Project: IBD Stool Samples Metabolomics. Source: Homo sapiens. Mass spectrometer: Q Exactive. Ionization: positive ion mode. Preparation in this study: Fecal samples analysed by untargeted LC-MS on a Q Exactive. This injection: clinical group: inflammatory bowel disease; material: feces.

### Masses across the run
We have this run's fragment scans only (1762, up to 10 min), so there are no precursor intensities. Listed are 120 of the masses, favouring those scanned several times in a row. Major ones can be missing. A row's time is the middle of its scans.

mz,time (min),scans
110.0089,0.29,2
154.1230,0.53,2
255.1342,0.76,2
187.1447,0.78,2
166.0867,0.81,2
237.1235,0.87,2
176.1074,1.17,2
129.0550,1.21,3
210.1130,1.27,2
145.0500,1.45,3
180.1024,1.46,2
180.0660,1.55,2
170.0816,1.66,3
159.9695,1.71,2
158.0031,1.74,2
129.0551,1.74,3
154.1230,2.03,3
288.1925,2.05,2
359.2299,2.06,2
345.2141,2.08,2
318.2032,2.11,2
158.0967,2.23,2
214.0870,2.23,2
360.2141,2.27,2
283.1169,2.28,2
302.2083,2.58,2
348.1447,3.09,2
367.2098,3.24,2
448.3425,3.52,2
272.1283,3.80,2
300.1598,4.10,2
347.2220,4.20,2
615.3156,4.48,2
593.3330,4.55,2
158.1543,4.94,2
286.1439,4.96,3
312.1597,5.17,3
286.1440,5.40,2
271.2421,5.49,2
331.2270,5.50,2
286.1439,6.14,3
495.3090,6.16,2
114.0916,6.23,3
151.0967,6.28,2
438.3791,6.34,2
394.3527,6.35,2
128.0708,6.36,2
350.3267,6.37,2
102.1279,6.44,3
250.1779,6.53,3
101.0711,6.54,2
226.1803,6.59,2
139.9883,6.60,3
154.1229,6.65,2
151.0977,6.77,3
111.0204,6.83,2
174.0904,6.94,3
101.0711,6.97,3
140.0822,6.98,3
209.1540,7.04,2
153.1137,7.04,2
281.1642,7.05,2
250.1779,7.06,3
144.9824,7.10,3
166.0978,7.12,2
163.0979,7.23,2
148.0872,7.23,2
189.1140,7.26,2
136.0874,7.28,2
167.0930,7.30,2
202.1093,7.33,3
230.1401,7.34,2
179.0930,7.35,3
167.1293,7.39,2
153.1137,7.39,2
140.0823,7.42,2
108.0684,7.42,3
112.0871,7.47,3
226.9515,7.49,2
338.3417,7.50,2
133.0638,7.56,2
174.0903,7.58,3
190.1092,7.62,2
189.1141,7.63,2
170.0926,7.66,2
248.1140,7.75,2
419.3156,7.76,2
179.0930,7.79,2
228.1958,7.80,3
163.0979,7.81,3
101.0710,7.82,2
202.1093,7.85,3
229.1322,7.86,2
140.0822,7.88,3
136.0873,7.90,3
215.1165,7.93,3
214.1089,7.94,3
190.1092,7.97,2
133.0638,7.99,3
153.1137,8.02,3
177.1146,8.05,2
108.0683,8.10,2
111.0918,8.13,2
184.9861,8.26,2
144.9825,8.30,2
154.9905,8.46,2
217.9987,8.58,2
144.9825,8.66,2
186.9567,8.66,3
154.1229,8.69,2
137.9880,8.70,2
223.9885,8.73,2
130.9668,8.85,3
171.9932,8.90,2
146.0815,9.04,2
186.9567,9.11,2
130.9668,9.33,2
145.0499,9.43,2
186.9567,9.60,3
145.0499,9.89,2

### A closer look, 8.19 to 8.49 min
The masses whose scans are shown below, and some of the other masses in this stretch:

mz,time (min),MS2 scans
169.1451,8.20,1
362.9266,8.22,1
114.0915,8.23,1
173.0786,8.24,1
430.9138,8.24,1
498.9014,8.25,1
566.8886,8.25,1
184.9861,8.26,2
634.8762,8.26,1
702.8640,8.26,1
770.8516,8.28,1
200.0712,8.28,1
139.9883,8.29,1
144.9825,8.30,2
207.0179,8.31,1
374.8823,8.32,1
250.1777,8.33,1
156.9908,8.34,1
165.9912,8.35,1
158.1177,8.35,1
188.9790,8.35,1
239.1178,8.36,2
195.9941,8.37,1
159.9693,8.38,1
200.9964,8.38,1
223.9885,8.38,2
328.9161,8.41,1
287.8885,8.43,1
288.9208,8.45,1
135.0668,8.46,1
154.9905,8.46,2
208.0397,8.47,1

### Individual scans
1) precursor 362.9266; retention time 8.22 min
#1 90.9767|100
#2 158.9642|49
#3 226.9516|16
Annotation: Likely salt cluster ion. (p = 0.94)

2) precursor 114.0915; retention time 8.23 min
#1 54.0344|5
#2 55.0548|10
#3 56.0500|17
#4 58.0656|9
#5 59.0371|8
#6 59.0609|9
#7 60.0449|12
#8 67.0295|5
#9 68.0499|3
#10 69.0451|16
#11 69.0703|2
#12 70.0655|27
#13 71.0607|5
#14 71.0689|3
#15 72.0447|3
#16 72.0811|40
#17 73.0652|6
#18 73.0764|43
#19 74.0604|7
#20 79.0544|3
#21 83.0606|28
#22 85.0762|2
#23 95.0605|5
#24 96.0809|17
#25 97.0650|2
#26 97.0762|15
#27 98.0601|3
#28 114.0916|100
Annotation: Ion C6H12NO+, likely [M+H]+ of C6H11NO; structure open. (p = 0.76).
Peaks:
  54.0344 C3H4N+ (loss of C3H8O)
  55.0548 C4H7+ (loss of C2H5NO)
  56.0500 C3H6N+ (loss of C3H6O)
  58.0656 C3H8N+ (loss of C3H4O)
  60.0449 C2H6NO+ (loss of C4H6)
  68.0499 C4H6N+ (loss of C2H6O)
  69.0703 C5H9+ (loss of CH3NO)
  70.0655 C4H8N+ (loss of C2H4O)
  72.0447 C3H6NO+ (loss of C3H6)
  72.0811 C4H10N+ (loss of C2H2O)
  73.0652 C4H9O+ (loss of C2H3N)
  74.0604 C3H8NO+ (loss of C3H4)
  79.0544 C6H7+ (loss of H2O + NH3)
  96.0809 C6H10N+ (loss of H2O)
  97.0650 C6H9O+ (loss of NH3)
  98.0601 C5H8NO+ (loss of CH4)
  114.0916 C6H12NO+ precursor

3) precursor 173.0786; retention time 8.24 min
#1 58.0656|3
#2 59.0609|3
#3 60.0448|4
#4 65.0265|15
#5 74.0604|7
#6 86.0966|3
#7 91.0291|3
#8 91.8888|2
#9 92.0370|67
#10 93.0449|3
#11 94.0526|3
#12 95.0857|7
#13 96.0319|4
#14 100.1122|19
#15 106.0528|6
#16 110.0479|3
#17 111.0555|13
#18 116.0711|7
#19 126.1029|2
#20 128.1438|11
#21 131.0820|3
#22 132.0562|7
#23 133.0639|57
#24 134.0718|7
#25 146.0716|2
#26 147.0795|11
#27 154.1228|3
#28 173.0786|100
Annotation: Tentative composition C6H14NaO4+. This ion alone may not settle the call. Some main peaks are unassigned, so the spectrum may be mixed.

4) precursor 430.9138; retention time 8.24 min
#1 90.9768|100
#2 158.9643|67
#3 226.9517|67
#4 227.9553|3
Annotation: Likely salt cluster ion. (p = 0.84)

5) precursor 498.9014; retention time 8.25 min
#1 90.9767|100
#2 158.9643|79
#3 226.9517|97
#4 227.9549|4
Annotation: Likely salt cluster ion. (p = 0.96)

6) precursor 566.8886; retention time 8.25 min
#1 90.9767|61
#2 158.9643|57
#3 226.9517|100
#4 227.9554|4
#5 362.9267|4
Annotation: Likely salt cluster ion. (p = 0.80)

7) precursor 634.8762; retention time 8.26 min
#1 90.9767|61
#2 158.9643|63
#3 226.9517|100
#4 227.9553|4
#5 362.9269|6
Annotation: Likely salt cluster ion. (p = 0.80)

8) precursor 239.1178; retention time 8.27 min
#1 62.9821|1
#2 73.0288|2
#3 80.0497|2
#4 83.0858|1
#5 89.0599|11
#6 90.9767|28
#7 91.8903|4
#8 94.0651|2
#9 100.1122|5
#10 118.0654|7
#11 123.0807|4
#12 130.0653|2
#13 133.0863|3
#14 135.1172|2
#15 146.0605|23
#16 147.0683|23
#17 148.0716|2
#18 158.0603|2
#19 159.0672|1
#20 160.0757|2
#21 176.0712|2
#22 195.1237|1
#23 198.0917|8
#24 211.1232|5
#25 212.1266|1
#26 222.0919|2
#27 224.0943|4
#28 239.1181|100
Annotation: Ion C15H15N2O+, likely [M+H]+ of C15H14N2O; structure open. A better scan would help confirm this. (p = 0.86).
Peaks:
  80.0497 C5H6N+
  94.0651 C6H8N+
  118.0654 C8H8N+
  123.0807 C8H11O+
  130.0653 C9H8N+
  146.0605 C9H8NO+ (loss of C6H7N)
  147.0683 C9H9NO+•
  158.0603 C10H8NO+ (loss of C5H7N)
  160.0757 C10H10NO+ (loss of C5H5N)
  198.0917 C13H12NO+ (loss of C2H3N)
  211.1232 C14H15N2+ (loss of CO)
  222.0919 C15H12NO+ (loss of NH3)
  224.0943 C14H12N2O+•
  239.1181 C15H15N2O+ precursor
Candidates for C15H14N2O [M+H]+, with the chance of each:
  9% 1-methyl-3-(pyridin-4-ylmethyl)-3H-indol-2-one, CN1C(=O)C(Cc2ccncc2)c2ccccc21
  3% 1-methyl-3-(pyridin-3-ylmethyl)-3H-indol-2-one, CN1C(=O)C(Cc2cccnc2)c2ccccc21
  88% none of these

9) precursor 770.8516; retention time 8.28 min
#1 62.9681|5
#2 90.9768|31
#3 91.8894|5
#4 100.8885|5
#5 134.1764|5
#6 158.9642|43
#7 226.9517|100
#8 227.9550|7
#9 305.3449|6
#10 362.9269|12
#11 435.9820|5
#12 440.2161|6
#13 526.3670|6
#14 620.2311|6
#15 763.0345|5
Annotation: Likely salt cluster ion. A better scan would help confirm this. (p = 0.83)

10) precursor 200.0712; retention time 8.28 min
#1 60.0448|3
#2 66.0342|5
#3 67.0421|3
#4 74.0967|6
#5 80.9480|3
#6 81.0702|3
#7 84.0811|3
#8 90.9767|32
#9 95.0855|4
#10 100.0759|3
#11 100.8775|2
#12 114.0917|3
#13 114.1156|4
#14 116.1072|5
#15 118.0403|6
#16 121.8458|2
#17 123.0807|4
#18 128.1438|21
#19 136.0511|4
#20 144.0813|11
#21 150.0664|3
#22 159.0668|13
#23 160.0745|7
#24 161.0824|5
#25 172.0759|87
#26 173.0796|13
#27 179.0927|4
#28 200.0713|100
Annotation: Tentative composition C12H10NO2+. The call may need more than this one scan. (p = 0.57).
Peaks:
  66.0342 C4H4N+
  144.0813 C10H10N+ (loss of C2O2)
  172.0759 C11H10NO+ (loss of CO)
  200.0713 C12H10NO2+ precursor

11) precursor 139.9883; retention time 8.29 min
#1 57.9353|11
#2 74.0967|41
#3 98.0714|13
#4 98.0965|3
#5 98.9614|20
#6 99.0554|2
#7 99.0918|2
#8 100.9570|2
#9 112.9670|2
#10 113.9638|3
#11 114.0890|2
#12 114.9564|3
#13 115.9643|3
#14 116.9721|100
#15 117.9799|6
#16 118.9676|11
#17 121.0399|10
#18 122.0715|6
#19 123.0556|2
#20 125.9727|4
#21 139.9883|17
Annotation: Likely inorganic or metal-containing ion. (p = 0.80)

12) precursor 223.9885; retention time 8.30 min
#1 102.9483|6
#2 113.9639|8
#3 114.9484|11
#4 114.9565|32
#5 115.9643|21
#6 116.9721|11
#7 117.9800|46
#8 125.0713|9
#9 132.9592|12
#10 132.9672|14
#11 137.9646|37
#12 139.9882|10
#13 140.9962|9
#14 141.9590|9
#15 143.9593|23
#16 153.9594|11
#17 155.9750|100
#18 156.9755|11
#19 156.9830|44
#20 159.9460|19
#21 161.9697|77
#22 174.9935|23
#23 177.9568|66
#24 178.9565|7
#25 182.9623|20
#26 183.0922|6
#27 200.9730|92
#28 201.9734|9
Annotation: Likely inorganic or metal-containing ion. (p = 0.80)

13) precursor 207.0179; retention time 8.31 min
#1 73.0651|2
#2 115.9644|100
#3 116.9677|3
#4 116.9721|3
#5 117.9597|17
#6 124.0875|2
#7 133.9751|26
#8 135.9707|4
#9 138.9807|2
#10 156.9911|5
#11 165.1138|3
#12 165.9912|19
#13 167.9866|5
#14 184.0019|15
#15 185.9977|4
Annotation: Likely inorganic or metal-containing ion. (p = 0.80)

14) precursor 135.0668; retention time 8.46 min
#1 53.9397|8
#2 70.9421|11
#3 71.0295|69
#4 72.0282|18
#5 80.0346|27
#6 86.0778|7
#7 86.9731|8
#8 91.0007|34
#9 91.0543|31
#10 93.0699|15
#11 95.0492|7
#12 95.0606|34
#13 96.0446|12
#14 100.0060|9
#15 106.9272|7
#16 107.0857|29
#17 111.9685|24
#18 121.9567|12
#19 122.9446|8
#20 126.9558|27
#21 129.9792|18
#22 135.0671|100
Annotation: Tentative composition C6H7N4+. The call may need more than this one scan. Some main peaks are unassigned, so the spectrum may be mixed.

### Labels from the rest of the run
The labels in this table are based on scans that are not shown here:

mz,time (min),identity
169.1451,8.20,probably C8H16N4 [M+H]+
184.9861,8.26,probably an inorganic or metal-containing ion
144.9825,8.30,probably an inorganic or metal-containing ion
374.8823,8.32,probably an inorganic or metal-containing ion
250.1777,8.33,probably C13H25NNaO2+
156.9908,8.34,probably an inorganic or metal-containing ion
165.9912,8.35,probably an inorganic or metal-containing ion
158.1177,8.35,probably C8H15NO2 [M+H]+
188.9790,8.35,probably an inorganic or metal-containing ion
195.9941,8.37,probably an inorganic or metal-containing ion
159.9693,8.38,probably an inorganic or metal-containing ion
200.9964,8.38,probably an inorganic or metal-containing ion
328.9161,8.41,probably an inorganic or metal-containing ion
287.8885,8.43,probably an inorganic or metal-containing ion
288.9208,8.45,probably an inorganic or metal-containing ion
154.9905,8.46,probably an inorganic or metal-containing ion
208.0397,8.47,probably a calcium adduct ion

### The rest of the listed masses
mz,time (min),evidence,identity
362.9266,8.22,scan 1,probably a salt cluster ion
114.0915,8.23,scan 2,probably C6H11NO [M+H]+
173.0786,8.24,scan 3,tentatively C6H14NaO4+ (the spectrum may be mixed)
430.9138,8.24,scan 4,probably a salt cluster ion
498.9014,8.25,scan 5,probably a salt cluster ion
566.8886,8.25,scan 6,probably a salt cluster ion
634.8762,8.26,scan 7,probably a salt cluster ion
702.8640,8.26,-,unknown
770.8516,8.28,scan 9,probably a salt cluster ion
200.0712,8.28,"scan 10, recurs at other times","tentatively C12H10NO2+ (perhaps background, or a peak's tail)"
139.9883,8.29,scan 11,probably an inorganic or metal-containing ion
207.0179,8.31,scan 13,probably an inorganic or metal-containing ion
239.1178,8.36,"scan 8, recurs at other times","probably C15H14N2O [M+H]+ (perhaps background, or a peak's tail)"
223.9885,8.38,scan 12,probably an inorganic or metal-containing ion
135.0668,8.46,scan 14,tentatively C6H7N4+ (the spectrum may be mixed)